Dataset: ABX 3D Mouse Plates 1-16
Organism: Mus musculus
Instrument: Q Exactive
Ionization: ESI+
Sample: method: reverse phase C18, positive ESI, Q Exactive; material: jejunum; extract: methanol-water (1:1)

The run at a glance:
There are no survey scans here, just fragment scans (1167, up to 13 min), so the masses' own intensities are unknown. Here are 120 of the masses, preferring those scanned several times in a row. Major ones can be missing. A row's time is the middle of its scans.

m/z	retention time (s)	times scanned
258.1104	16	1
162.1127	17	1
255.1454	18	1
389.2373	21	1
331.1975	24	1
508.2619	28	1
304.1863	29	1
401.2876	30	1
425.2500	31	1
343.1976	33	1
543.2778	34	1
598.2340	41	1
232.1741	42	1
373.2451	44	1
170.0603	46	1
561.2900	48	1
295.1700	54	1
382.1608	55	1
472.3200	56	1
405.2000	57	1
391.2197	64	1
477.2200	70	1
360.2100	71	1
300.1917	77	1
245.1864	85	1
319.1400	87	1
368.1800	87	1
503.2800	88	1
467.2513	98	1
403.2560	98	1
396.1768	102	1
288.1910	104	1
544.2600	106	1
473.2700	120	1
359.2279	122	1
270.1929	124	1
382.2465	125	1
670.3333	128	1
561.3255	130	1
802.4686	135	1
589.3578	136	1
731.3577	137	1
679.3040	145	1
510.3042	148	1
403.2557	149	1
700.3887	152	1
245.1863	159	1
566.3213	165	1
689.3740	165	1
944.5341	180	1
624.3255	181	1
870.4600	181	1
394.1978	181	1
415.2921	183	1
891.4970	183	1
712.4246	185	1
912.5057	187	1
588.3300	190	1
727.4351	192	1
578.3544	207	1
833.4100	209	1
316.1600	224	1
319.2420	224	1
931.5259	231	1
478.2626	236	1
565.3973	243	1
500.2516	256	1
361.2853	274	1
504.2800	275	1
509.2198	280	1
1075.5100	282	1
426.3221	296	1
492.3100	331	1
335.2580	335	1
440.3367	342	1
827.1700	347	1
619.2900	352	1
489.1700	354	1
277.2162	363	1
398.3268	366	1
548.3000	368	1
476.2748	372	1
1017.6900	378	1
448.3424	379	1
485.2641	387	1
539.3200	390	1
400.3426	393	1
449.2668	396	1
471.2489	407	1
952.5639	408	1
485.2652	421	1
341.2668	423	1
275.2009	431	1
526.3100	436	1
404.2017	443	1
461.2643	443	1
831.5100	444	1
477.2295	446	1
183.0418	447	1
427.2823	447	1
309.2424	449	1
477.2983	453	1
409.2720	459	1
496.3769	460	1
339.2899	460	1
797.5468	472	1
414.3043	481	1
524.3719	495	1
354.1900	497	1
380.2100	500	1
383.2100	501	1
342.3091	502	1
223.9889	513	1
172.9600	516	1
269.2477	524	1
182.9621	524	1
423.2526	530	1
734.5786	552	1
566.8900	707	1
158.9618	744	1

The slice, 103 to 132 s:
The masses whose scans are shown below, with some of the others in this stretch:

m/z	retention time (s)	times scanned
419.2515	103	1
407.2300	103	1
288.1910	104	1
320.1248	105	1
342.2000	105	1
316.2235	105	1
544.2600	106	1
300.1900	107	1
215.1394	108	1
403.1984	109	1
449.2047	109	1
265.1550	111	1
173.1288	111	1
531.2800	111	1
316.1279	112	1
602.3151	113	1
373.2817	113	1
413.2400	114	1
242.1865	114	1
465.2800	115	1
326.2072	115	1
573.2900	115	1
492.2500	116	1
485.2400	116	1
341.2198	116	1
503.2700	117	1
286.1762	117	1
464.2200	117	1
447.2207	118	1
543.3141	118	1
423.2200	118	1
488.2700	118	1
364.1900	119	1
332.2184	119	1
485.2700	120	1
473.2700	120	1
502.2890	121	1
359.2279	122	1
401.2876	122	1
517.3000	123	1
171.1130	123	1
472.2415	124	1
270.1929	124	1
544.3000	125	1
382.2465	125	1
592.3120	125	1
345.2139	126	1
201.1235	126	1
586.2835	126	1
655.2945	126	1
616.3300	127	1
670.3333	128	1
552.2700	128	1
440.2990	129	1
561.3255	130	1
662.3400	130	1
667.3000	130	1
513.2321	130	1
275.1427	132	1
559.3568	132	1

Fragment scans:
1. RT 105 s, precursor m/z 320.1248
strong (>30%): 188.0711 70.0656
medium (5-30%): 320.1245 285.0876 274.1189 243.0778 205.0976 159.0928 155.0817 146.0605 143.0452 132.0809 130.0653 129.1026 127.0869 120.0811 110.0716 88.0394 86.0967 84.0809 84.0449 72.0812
[M+H]+ of C15H17N3O5; probably aspartyltryptophan, NC(CC(=O)O)C(=O)NC(Cc1c[nH]c2ccccc12)C(=O)O or a near isomer. Likely class: Carboxylic acids and derivatives.
Assigned peaks: 320.1245 = C15H18N3O5+ (precursor); 285.0876 = C15H13N2O4+ (H2O + NH3 lost); 274.1189 = C14H16N3O3+ (CH2O2 lost); 243.0778 = C13H11N2O3+ (C2H7NO2 lost); 205.0976 = C11H13N2O2+; 188.0711 = C11H10NO2+; 159.0928 = C10H11N2+; 155.0817 = C7H11N2O2+; 146.0605 = C9H8NO+; 143.0452 = C5H7N2O3+; 132.0809 = C9H10N+; 130.0653 = C9H8N+; 127.0869 = C6H11N2O+; 120.0811 = C8H10N+; 110.0716 = C5H8N3+; 88.0394 = C3H6NO2+; 86.0967 = C5H12N+; 84.0809 = C5H10N+; 84.0449 = C4H6NO+; 72.0812 = C4H10N+; 70.0656 = C4H8N+

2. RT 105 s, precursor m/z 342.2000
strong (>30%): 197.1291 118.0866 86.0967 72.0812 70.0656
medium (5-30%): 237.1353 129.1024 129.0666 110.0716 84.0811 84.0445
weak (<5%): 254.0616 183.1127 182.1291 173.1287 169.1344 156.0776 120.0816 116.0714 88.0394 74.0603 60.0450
Tentative composition C14H29N3NaO5+. Another ion of the same compound would help confirm this.
Assigned peaks: 197.1291 = C10H17N2O2+; 182.1291 = C9H16N3O+; 173.1287 = C8H17N2O2+; 156.0776 = C6H10N3O2+; 129.0666 = C5H9N2O2+; 118.0866 = C5H12NO2+; 110.0716 = C5H8N3+; 86.0967 = C5H12N+; 84.0811 = C5H10N+; 84.0445 = C4H6NO+; 72.0812 = C4H10N+; 70.0656 = C4H8N+

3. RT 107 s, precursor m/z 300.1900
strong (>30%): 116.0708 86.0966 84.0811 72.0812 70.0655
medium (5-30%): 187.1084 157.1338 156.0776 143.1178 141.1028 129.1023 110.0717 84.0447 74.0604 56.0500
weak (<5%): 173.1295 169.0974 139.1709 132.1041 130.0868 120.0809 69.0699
By mass alone: 157.1338 C8H17N2O+, 116.0708 C5H10NO2+, 86.0966 C5H12N+, 84.0811 C5H10N+, 84.0447 C4H6NO+, 74.0604 C3H8NO+, 72.0812 C4H10N+, 70.0655 C4H8N+, 56.0500 C3H6N+. Often a marker: 86.0966 (leucine or isoleucine immonium), 84.0811 (lysine or pipecolate immonium), 84.0447 (glutamate or glutamine fragment); isomers are possible. No formula scored well. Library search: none.

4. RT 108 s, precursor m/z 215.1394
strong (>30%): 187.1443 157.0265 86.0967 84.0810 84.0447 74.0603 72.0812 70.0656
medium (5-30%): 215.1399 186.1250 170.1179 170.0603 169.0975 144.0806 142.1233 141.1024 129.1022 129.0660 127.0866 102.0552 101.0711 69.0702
C10H19N2O3+; most likely C10H18N2O3 as [M+H]+. No structure assigned.
Structure candidates for C10H18N2O3 [M+H]+, most likely first: CC(C)CC1NC(=O)C(C(C)O)NC1=O, p=0.12; 3-butan-2-yl-6-(1-hydroxyethyl)piperazine-2,5-dione, CCC(C)C1NC(=O)C(C(C)O)NC1=O (in silico), p=0.05; something else, p=0.83
Assigned peaks: 215.1399 = C10H19N2O3+ (precursor); 187.1443 = C9H19N2O2+ (CO lost); 170.1179 = C9H16NO2+ (CH3NO lost); 169.0975 = C8H13N2O2+ (C2H6O lost); 144.0806 = C10H10N+; 142.1233 = C8H16NO+ (C2H3NO2 lost); 141.1024 = C7H13N2O+ (C3H6O2 lost); 129.0660 = C5H9N2O2+ (C5H10O lost); 127.0866 = C6H11N2O+ (C4H8O2 lost); 102.0552 = C4H8NO2+; 101.0711 = C4H9N2O+; 86.0967 = C5H12N+; 84.0810 = C5H10N+; 84.0447 = C4H6NO+; 74.0603 = C3H8NO+; 72.0812 = C4H10N+; 70.0656 = C4H8N+; 69.0702 = C5H9+

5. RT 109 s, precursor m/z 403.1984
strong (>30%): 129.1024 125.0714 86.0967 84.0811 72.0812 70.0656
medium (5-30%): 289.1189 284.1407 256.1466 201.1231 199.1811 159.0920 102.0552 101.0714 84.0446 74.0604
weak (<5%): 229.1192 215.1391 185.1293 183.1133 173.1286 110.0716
[M+H]+ of C20H26N4O5; probably CC(O)C(NC(=O)C(Cc1c[nH]c2ccccc12)NC(=O)C1CCCN1)C(=O)O or a near isomer. Likely class: Carboxylic acids and derivatives.
Assigned peaks: 289.1189 = C15H17N2O4+; 284.1407 = C16H18N3O2+; 256.1466 = C17H20O2+•; 229.1192 = C10H17N2O4+; 201.1231 = C9H17N2O3+; 185.1293 = C9H17N2O2+; 183.1133 = C9H15N2O2+; 159.0920 = C10H11N2+; 125.0714 = C6H9N2O+; 110.0716 = C5H8N3+; 102.0552 = C4H8NO2+; 101.0714 = C4H9N2O+; 86.0967 = C5H12N+; 84.0811 = C5H10N+; 84.0446 = C4H6NO+; 74.0604 = C3H8NO+; 72.0812 = C4H10N+; 70.0656 = C4H8N+

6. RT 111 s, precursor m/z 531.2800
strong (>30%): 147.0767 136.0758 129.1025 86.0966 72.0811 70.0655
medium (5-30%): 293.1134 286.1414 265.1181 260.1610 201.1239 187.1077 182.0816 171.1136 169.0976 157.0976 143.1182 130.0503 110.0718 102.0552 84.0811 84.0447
Tentative composition C22H39N6O9+. This spectrum alone may not be enough to confirm it.
Assigned peaks: 293.1134 = C14H17N2O5+; 265.1181 = C13H17N2O4+; 260.1610 = C11H22N3O4+; 201.1239 = C9H17N2O3+; 187.1077 = C8H15N2O3+; 182.0816 = C9H12NO3+; 171.1136 = C8H15N2O2+; 169.0976 = C8H13N2O2+; 157.0976 = C7H13N2O2+; 147.0767 = C5H11N2O3+; 143.1182 = C7H15N2O+; 136.0758 = C8H10NO+; 130.0503 = C5H8NO3+; 110.0718 = C5H8N3+; 102.0552 = C4H8NO2+; 86.0966 = C5H12N+; 84.0811 = C5H10N+; 84.0447 = C4H6NO+; 72.0811 = C4H10N+; 70.0655 = C4H8N+

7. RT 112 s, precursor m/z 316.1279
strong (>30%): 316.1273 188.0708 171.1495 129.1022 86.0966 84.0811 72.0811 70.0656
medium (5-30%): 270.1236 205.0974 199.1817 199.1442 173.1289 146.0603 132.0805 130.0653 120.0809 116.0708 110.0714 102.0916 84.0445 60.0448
Precursor loses CH2O2 to 270.1236. By mass alone: 173.1289 C8H17N2O2+, 132.0805 C9H10N+, 130.0653 C9H8N+, 120.0809 C8H10N+, 116.0708 C5H10NO2+, 110.0714 C5H8N3+, 102.0916 C5H12NO+, 86.0966 C5H12N+, 84.0811 C5H10N+, 84.0445 C4H6NO+, 72.0811 C4H10N+, 70.0656 C4H8N+, 60.0448 C2H6NO+. Often a marker: 130.0653 (indole methylene), 120.0809 (phenylalanine immonium), 110.0714 (histidine immonium); isomers are possible. No formula scored well. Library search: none.

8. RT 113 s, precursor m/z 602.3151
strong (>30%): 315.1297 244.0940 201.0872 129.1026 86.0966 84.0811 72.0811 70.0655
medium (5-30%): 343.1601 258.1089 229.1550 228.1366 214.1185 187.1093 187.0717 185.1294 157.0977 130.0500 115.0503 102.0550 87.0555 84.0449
C25H44N7O10+; most likely C25H43N7O10 as [M+H]+. No structure assigned. A better scan would help confirm this.
Assigned peaks: 343.1601 = C13H27O10+; 258.1089 = C10H16N3O5+; 229.1550 = C11H21N2O3+; 214.1185 = C9H16N3O3+; 201.0872 = C8H13N2O4+; 187.0717 = C7H11N2O4+; 185.1294 = C9H17N2O2+; 157.0977 = C7H13N2O2+; 130.0500 = C5H8NO3+; 115.0503 = C4H7N2O2+; 102.0550 = C4H8NO2+; 87.0555 = C3H7N2O+; 86.0966 = C5H12N+; 84.0811 = C5H10N+; 84.0449 = C4H6NO+; 72.0811 = C4H10N+; 70.0655 = C4H8N+

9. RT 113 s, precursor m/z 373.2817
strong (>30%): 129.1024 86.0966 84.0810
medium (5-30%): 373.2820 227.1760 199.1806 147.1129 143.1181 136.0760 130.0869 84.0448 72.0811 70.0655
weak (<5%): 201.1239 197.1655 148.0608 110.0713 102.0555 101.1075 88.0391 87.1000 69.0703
[M+H]+ of C18H36N4O4; a weak lead is Lys-Ile-Leu, CCC(C)C(NC(=O)C(N)CCCCN)C(=O)NC(CC(C)C)C(=O)O or something close to it. Likely class: Polypeptides.
Assigned peaks: 373.2820 = C18H37N4O4+ (precursor); 227.1760 = C12H23N2O2+; 201.1239 = C9H17N2O3+; 199.1806 = C11H23N2O+; 148.0608 = C5H10NO4+; 147.1129 = C6H15N2O2+; 143.1181 = C7H15N2O+; 136.0760 = C8H10NO+; 130.0869 = C6H12NO2+; 110.0713 = C5H8N3+; 101.1075 = C5H13N2+; 86.0966 = C5H12N+; 84.0810 = C5H10N+; 84.0448 = C4H6NO+; 72.0811 = C4H10N+; 70.0655 = C4H8N+

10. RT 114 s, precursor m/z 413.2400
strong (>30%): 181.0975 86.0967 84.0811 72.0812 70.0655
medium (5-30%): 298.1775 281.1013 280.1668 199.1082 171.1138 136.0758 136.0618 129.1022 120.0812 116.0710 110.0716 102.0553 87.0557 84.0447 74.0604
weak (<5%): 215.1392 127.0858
C19H33N4O6+; most likely C19H32N4O6 as [M+H]+. No structure assigned.
Structure candidates for C19H32N4O6 [M+H]+, most likely first: CC(C)C(NC(=O)C(NC(=O)C1CCCN1)C(C)O)C(=O)N1CCCC1C(=O)O (in silico), p=0.13; something else, p=0.87
Assigned peaks: 298.1775 = C14H24N3O4+; 281.1013 = C12H15N3O5+•; 280.1668 = C14H22N3O3+; 215.1392 = C10H19N2O3+; 199.1082 = C9H15N2O3+; 181.0975 = C9H13N2O2+; 171.1138 = C8H15N2O2+; 136.0758 = C8H10NO+; 120.0812 = C8H10N+; 116.0710 = C5H10NO2+; 110.0716 = C5H8N3+; 102.0553 = C4H8NO2+; 87.0557 = C3H7N2O+; 86.0967 = C5H12N+; 84.0811 = C5H10N+; 84.0447 = C4H6NO+; 74.0604 = C3H8NO+; 72.0812 = C4H10N+; 70.0655 = C4H8N+

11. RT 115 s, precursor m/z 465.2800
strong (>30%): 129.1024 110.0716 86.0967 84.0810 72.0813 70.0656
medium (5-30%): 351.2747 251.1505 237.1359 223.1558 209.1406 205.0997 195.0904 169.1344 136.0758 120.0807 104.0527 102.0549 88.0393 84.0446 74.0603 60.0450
By mass alone: 169.1344 C9H17N2O+, 136.0758 C8H10NO+, 120.0807 C8H10N+, 110.0716 C5H8N3+, 102.0549 C4H8NO2+, 88.0393 C3H6NO2+, 86.0967 C5H12N+, 84.0810 C5H10N+, 84.0446 C4H6NO+, 74.0603 C3H8NO+, 72.0813 C4H10N+, 70.0656 C4H8N+, 60.0450 C2H6NO+. Often a marker: 136.0758 (tyrosine immonium), 110.0716 (histidine immonium), 86.0967 (leucine or isoleucine immonium); isomers are possible. No formula scored well. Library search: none.

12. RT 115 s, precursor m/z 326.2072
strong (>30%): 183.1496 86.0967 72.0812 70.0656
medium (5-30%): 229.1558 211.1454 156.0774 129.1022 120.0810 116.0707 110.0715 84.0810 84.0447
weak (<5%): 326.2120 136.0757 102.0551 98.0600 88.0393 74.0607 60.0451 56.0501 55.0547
[M+H]+ of C16H27N3O4; a weak lead is Pro-Ile-Pro, CCC(C)C(NC(=O)C1CCCN1)C(=O)N1CCCC1C(=O)O or something close to it.
Structure candidates for C16H27N3O4 [M+H]+, most likely first: Pro-Ile-Pro, CCC(C)C(NC(=O)C1CCCN1)C(=O)N1CCCC1C(=O)O, p=0.39; Pro-Leu-Pro, CC(C)CC(NC(=O)C1CCCN1)C(=O)N1CCCC1C(=O)O, p=0.07; Ile-Pro-Pro, CCC(C)C(N)C(=O)N1CCCC1C(=O)N1CCCC1C(=O)O, p=0.04; something else, p=0.50
Assigned peaks: 326.2120 = C16H28N3O4+ (precursor); 229.1558 = C11H21N2O3+ (C5H7NO lost); 211.1454 = C11H19N2O2+; 183.1496 = C10H19N2O+; 156.0774 = C6H10N3O2+; 136.0757 = C8H10NO+; 120.0810 = C8H10N+; 116.0707 = C5H10NO2+; 110.0715 = C5H8N3+; 86.0967 = C5H12N+; 84.0810 = C5H10N+; 84.0447 = C4H6NO+; 72.0812 = C4H10N+; 70.0656 = C4H8N+

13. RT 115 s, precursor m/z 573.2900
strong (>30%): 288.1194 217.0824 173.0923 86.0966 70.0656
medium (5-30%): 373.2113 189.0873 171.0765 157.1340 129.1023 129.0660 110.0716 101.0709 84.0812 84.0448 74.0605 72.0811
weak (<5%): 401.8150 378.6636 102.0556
Tentative composition C24H41N6O10+.
Assigned peaks: 288.1194 = C11H18N3O6+; 217.0824 = C8H13N2O5+; 189.0873 = C7H13N2O4+; 173.0923 = C7H13N2O3+; 171.0765 = C7H11N2O3+; 157.1340 = C8H17N2O+; 129.0660 = C5H9N2O2+; 110.0716 = C5H8N3+; 102.0556 = C4H8NO2+; 101.0709 = C4H9N2O+; 86.0966 = C5H12N+; 84.0812 = C5H10N+; 84.0448 = C4H6NO+; 74.0605 = C3H8NO+; 72.0811 = C4H10N+; 70.0656 = C4H8N+

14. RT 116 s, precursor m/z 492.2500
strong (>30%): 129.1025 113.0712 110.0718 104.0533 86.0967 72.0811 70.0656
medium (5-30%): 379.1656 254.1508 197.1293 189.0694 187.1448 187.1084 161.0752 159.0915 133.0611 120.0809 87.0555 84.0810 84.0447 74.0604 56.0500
Tentative composition C20H38N5O7S+.
Assigned peaks: 379.1656 = C14H27N4O6S+; 254.1508 = C12H20N3O3+; 197.1293 = C10H17N2O2+; 187.1448 = C9H19N2O2+; 187.1084 = C8H15N2O3+; 161.0752 = C6H13N2OS+; 159.0915 = C10H11N2+; 133.0611 = C4H9N2O3+; 120.0809 = C8H10N+; 113.0712 = C5H9N2O+; 110.0718 = C5H8N3+; 104.0533 = C4H10NS+; 87.0555 = C3H7N2O+; 86.0967 = C5H12N+; 84.0810 = C5H10N+; 84.0447 = C4H6NO+; 74.0604 = C3H8NO+; 72.0811 = C4H10N+; 70.0656 = C4H8N+; 56.0500 = C3H6N+

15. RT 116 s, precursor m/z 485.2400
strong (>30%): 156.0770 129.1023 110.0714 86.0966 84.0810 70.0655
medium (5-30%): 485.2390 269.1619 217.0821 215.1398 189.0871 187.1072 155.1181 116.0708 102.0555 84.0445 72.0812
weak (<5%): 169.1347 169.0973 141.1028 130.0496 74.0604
By mass alone: 156.0770 C6H10N3O2+, 155.1181 C8H15N2O+, 116.0708 C5H10NO2+, 110.0714 C5H8N3+, 102.0555 C4H8NO2+, 86.0966 C5H12N+, 84.0810 C5H10N+, 84.0445 C4H6NO+, 72.0812 C4H10N+, 70.0655 C4H8N+. Often a marker: 110.0714 (histidine immonium), 86.0966 (leucine or isoleucine immonium), 84.0810 (lysine or pipecolate immonium); isomers are possible. Ranked ion formulas (unconfirmed): C25H33N4O6+, score 0.32. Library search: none.

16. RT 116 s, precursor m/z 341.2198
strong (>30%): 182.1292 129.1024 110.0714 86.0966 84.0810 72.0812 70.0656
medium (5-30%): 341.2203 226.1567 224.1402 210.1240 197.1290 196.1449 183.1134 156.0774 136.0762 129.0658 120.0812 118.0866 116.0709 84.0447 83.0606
Tentative composition C16H29N4O4+. Another ion of the same compound would help confirm this.
Assigned peaks: 341.2203 = C16H29N4O4+ (precursor); 224.1402 = C11H18N3O2+; 210.1240 = C10H16N3O2+; 197.1290 = C10H17N2O2+; 196.1449 = C10H18N3O+; 183.1134 = C9H15N2O2+; 182.1292 = C9H16N3O+; 156.0774 = C6H10N3O2+; 136.0762 = C8H10NO+; 129.0658 = C5H9N2O2+; 120.0812 = C8H10N+; 118.0866 = C5H12NO2+; 116.0709 = C5H10NO2+; 110.0714 = C5H8N3+; 86.0966 = C5H12N+; 84.0810 = C5H10N+; 84.0447 = C4H6NO+; 83.0606 = C4H7N2+; 72.0812 = C4H10N+; 70.0656 = C4H8N+

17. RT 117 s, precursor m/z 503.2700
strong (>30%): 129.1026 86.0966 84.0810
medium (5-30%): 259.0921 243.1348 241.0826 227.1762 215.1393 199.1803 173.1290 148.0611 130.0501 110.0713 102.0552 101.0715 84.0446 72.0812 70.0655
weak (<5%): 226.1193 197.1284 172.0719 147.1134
Tentative composition C22H39N4O9+.
Structure candidates for C22H38N4O9 [M+H]+, most likely first: CC(C)CC(N)C(=O)NC(CC(C)C)C(=O)NC(CCC(=O)O)C(=O)NC(CCC(=O)O)C(=O)O (in silico), p=0.14; something else, p=0.86
Assigned peaks: 259.0921 = C10H15N2O6+; 243.1348 = C11H19N2O4+; 241.0826 = C10H13N2O5+; 227.1762 = C12H23N2O2+; 215.1393 = C10H19N2O3+; 199.1803 = C11H23N2O+; 173.1290 = C8H17N2O2+; 148.0611 = C5H10NO4+; 130.0501 = C5H8NO3+; 110.0713 = C5H8N3+; 102.0552 = C4H8NO2+; 101.0715 = C4H9N2O+; 86.0966 = C5H12N+; 84.0810 = C5H10N+; 84.0446 = C4H6NO+; 72.0812 = C4H10N+; 70.0655 = C4H8N+

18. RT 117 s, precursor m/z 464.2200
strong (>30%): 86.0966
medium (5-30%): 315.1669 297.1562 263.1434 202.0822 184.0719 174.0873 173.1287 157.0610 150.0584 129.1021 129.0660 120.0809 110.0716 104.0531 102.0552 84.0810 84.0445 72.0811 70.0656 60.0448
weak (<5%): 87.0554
C18H34N5O7S+; most likely C18H33N5O7S as [M+H]+. No structure assigned. A better scan would help confirm this.
Structure candidates for C18H33N5O7S [M+H]+, most likely first: CCC(C)C(NC(=O)C(CO)NC(=O)C(N)CC(N)=O)C(=O)NC(CCSC)C(=O)O (in silico), p=0.07; CSCCC(NC(=O)C(CC(C)C)NC(=O)C(CO)NC(=O)C(N)CC(N)=O)C(=O)O (in silico), p=0.04; something else, p=0.89
Assigned peaks: 315.1669 = C13H23N4O5+; 297.1562 = C13H21N4O4+; 263.1434 = C11H23N2O3S+; 202.0822 = C7H12N3O4+; 184.0719 = C7H10N3O3+; 174.0873 = C6H12N3O3+; 173.1287 = C8H17N2O2+; 157.0610 = C6H9N2O3+; 150.0584 = C5H12NO2S+; 129.0660 = C5H9N2O2+; 120.0809 = C8H10N+; 110.0716 = C5H8N3+; 104.0531 = C4H10NS+; 102.0552 = C4H8NO2+; 87.0554 = C3H7N2O+; 86.0966 = C5H12N+; 84.0810 = C5H10N+; 84.0445 = C4H6NO+; 72.0811 = C4H10N+; 70.0656 = C4H8N+; 60.0448 = C2H6NO+

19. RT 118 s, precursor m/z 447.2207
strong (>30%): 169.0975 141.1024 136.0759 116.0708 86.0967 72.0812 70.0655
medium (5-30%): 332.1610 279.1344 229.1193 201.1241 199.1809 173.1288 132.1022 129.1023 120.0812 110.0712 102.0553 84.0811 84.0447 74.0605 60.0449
Tentative composition C20H32N4NaO6+. Another ion of the same compound would help confirm this.
Assigned peaks: 332.1610 = C17H22N3O4+; 279.1344 = C14H19N2O4+; 229.1193 = C10H17N2O4+; 201.1241 = C9H17N2O3+; 199.1809 = C11H23N2O+; 173.1288 = C8H17N2O2+; 169.0975 = C8H13N2O2+; 141.1024 = C7H13N2O+; 136.0759 = C8H10NO+; 132.1022 = C6H14NO2+; 120.0812 = C8H10N+; 116.0708 = C5H10NO2+; 110.0712 = C5H8N3+; 102.0553 = C4H8NO2+; 86.0967 = C5H12N+; 84.0811 = C5H10N+; 84.0447 = C4H6NO+; 74.0605 = C3H8NO+; 72.0812 = C4H10N+; 70.0655 = C4H8N+; 60.0449 = C2H6NO+

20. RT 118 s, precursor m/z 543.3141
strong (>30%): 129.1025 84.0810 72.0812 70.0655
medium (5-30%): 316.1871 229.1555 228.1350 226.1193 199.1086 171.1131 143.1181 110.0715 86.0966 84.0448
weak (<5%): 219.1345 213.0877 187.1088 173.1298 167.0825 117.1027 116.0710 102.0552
Tentative composition C24H43N6O8+. Another ion of the same compound would help confirm this.
Assigned peaks: 316.1871 = C14H26N3O5+; 229.1555 = C11H21N2O3+; 228.1350 = C10H18N3O3+; 226.1193 = C10H16N3O3+; 219.1345 = C9H19N2O4+; 213.0877 = C9H13N2O4+; 199.1086 = C9H15N2O3+; 187.1088 = C8H15N2O3+; 171.1131 = C8H15N2O2+; 143.1181 = C7H15N2O+; 116.0710 = C5H10NO2+; 110.0715 = C5H8N3+; 102.0552 = C4H8NO2+; 86.0966 = C5H12N+; 84.0810 = C5H10N+; 84.0448 = C4H6NO+; 72.0812 = C4H10N+; 70.0655 = C4H8N+

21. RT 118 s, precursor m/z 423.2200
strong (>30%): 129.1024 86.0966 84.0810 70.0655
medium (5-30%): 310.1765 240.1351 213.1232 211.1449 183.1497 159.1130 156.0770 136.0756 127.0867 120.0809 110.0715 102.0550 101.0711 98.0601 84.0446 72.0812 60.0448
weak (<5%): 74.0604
By mass alone: 159.1130 C7H15N2O2+, 156.0770 C6H10N3O2+, 127.0867 C6H11N2O+, 120.0809 C8H10N+, 110.0715 C5H8N3+, 102.0550 C4H8NO2+, 101.0711 C4H9N2O+, 98.0601 C5H8NO+, 86.0966 C5H12N+, 84.0810 C5H10N+, 84.0446 C4H6NO+, 72.0812 C4H10N+, 70.0655 C4H8N+, 60.0448 C2H6NO+. Often a marker: 120.0809 (phenylalanine immonium), 110.0715 (histidine immonium), 86.0966 (leucine or isoleucine immonium); isomers are possible. Ranked ion formulas (unconfirmed): C15H31N6O8+, score 0.17. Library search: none.

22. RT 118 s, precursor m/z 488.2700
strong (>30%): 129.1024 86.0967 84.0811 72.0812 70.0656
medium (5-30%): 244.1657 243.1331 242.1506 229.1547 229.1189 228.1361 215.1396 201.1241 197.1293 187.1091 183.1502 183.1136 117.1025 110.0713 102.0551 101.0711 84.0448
C21H38N5O8+; most likely C21H37N5O8 as [M+H]+. No structure assigned.
Structure candidates for C21H37N5O8 [M+H]+, most likely first: CC(C)CC(NC(=O)C(CCC(=O)O)NC(=O)C(CCC(N)=O)NC(=O)C(N)C(C)C)C(=O)O (in silico), p=0.09; CCC(C)C(NC(=O)C(CCC(=O)O)NC(=O)C(CCC(N)=O)NC(=O)C(N)C(C)C)C(=O)O (in silico), p=0.04; something else, p=0.87
Assigned peaks: 244.1657 = C11H22N3O3+; 243.1331 = C9H17N5O3+•; 242.1506 = C11H20N3O3+; 229.1547 = C11H21N2O3+; 229.1189 = C10H17N2O4+; 215.1396 = C10H19N2O3+; 201.1241 = C9H17N2O3+; 197.1293 = C10H17N2O2+; 187.1091 = C8H15N2O3+; 183.1502 = C10H19N2O+; 183.1136 = C9H15N2O2+; 117.1025 = C5H13N2O+; 110.0713 = C5H8N3+; 102.0551 = C4H8NO2+; 101.0711 = C4H9N2O+; 86.0967 = C5H12N+; 84.0811 = C5H10N+; 84.0448 = C4H6NO+; 72.0812 = C4H10N+; 70.0656 = C4H8N+

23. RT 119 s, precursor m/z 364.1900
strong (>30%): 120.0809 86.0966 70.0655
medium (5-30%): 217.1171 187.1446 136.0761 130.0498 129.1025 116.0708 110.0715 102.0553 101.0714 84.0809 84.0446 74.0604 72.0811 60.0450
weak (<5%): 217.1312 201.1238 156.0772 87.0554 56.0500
Tentative composition C15H30N3O5S+.
Assigned peaks: 187.1446 = C9H19N2O2+; 156.0772 = C6H10N3O2+; 136.0761 = C8H10NO+; 130.0498 = C5H8NO3+; 120.0809 = C8H10N+; 116.0708 = C5H10NO2+; 110.0715 = C5H8N3+; 102.0553 = C4H8NO2+; 101.0714 = C4H9N2O+; 86.0966 = C5H12N+; 84.0809 = C5H10N+; 84.0446 = C4H6NO+; 74.0604 = C3H8NO+; 72.0811 = C4H10N+; 70.0655 = C4H8N+; 60.0450 = C2H6NO+; 56.0500 = C3H6N+

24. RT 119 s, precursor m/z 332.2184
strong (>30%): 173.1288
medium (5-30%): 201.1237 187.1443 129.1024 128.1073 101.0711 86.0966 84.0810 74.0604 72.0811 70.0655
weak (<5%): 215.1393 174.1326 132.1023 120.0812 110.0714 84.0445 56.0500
C15H30N3O5+; most likely C15H29N3O5 as [M+H]+. No structure assigned.
Structure candidates for C15H29N3O5 [M+H]+, most likely first: Thr-Val-Leu, CC(C)CC(NC(=O)C(NC(=O)C(N)C(C)O)C(C)C)C(=O)O, p=0.20; Thr-Val-Ile, CCC(C)C(NC(=O)C(NC(=O)C(N)C(C)O)C(C)C)C(=O)O, p=0.14; something else, p=0.66
Assigned peaks: 201.1237 = C9H17N2O3+; 187.1443 = C9H19N2O2+; 173.1288 = C8H17N2O2+; 128.1073 = C7H14NO+; 101.0711 = C4H9N2O+; 86.0966 = C5H12N+; 84.0810 = C5H10N+; 84.0445 = C4H6NO+; 74.0604 = C3H8NO+; 72.0811 = C4H10N+; 70.0655 = C4H8N+

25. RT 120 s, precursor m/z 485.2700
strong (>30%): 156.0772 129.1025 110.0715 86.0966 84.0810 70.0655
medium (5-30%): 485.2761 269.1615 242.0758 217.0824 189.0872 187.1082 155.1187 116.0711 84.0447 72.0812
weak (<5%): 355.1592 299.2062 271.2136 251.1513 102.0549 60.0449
By mass alone: 156.0772 C6H10N3O2+, 155.1187 C8H15N2O+, 116.0711 C5H10NO2+, 110.0715 C5H8N3+, 86.0966 C5H12N+, 84.0810 C5H10N+, 84.0447 C4H6NO+, 72.0812 C4H10N+, 70.0655 C4H8N+. Often a marker: 110.0715 (histidine immonium), 86.0966 (leucine or isoleucine immonium), 84.0810 (lysine or pipecolate immonium); isomers are possible. No formula scored well. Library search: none.

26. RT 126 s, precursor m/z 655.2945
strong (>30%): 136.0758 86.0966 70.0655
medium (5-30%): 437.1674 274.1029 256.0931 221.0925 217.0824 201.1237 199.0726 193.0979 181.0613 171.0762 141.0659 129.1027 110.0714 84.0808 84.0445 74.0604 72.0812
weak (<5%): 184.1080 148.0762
C28H43N6O12+; most likely C28H42N6O12 as [M+H]+. No structure assigned. Likely class: Polypeptides.
Assigned peaks: 256.0931 = C10H14N3O5+; 221.0925 = C11H13N2O3+; 217.0824 = C8H13N2O5+; 201.1237 = C9H17N2O3+; 193.0979 = C10H13N2O2+; 184.1080 = C8H14N3O2+; 181.0613 = C8H9N2O3+; 171.0762 = C7H11N2O3+; 148.0762 = C9H10NO+; 141.0659 = C6H9N2O2+; 136.0758 = C8H10NO+; 110.0714 = C5H8N3+; 86.0966 = C5H12N+; 84.0808 = C5H10N+; 84.0445 = C4H6NO+; 74.0604 = C3H8NO+; 72.0812 = C4H10N+; 70.0655 = C4H8N+

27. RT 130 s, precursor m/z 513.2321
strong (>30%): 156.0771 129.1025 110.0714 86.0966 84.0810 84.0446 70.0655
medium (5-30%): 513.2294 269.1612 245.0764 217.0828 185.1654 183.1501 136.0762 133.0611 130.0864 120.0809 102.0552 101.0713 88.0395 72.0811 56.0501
Ion formula C21H33N6O9+; adduct and structure open. Likely class: Polypeptides.
Assigned peaks: 513.2294 = C21H33N6O9+ (precursor); 269.1612 = C12H21N4O3+; 185.1654 = C10H21N2O+; 183.1501 = C10H19N2O+; 156.0771 = C6H10N3O2+; 136.0762 = C8H10NO+; 133.0611 = C4H9N2O3+; 130.0864 = C6H12NO2+; 120.0809 = C8H10N+; 110.0714 = C5H8N3+; 102.0552 = C4H8NO2+; 101.0713 = C4H9N2O+; 88.0395 = C3H6NO2+; 86.0966 = C5H12N+; 84.0810 = C5H10N+; 84.0446 = C4H6NO+; 72.0811 = C4H10N+; 70.0655 = C4H8N+; 56.0501 = C3H6N+

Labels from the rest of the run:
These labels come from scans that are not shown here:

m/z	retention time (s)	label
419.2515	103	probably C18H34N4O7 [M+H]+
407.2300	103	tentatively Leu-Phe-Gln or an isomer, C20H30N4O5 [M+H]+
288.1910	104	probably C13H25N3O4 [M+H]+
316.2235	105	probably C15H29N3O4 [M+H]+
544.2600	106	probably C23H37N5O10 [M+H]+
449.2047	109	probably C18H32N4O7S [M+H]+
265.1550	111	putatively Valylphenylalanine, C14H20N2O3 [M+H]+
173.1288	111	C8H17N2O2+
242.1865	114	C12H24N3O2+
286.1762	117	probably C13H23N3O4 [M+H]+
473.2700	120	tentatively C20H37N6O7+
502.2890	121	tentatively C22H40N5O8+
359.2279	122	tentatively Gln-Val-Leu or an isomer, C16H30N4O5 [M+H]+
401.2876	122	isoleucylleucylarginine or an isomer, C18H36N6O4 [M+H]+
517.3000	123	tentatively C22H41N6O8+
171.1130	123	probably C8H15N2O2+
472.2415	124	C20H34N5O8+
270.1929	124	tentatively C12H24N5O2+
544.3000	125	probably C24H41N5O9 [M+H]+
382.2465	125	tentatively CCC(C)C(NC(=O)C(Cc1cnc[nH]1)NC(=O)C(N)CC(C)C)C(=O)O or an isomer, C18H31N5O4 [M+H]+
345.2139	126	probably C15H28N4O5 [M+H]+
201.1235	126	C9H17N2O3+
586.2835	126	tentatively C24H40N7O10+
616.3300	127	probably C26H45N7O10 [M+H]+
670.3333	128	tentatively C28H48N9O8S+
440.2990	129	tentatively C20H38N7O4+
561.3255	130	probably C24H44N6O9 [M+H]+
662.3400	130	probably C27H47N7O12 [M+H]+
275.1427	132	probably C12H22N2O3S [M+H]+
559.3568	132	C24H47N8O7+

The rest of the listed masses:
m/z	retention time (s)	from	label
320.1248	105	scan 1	likely aspartyltryptophan or an isomer, C15H17N3O5 [M+H]+
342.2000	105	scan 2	tentatively C14H29N3NaO5+
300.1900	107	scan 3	not assigned
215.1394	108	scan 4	probably C10H18N2O3 [M+H]+
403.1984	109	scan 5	likely CC(O)C(NC(=O)C(Cc1c[nH]c2ccccc12)NC(=O)C1CCCN1)C(=O)O or an isomer, C20H26N4O5 [M+H]+
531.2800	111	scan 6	tentatively C22H39N6O9+
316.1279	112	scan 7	not assigned
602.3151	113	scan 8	probably C25H43N7O10 [M+H]+
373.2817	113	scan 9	tentatively Lys-Ile-Leu or an isomer, C18H36N4O4 [M+H]+
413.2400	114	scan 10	probably C19H32N4O6 [M+H]+
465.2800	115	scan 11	not assigned
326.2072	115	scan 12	tentatively Pro-Ile-Pro or an isomer, C16H27N3O4 [M+H]+
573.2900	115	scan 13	tentatively C24H41N6O10+
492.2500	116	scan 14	tentatively C20H38N5O7S+
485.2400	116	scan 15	not assigned
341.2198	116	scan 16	tentatively C16H29N4O4+
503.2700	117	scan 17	tentatively C22H39N4O9+
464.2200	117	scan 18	probably C18H33N5O7S [M+H]+
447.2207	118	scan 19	tentatively C20H32N4NaO6+
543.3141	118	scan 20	tentatively C24H43N6O8+
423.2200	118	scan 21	not assigned
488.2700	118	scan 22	probably C21H37N5O8 [M+H]+
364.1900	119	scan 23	tentatively C15H30N3O5S+
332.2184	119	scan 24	probably C15H29N3O5 [M+H]+
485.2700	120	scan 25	not assigned
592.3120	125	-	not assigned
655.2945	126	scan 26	probably C28H42N6O12 [M+H]+
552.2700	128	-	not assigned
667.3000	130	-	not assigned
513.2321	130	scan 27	C21H33N6O9+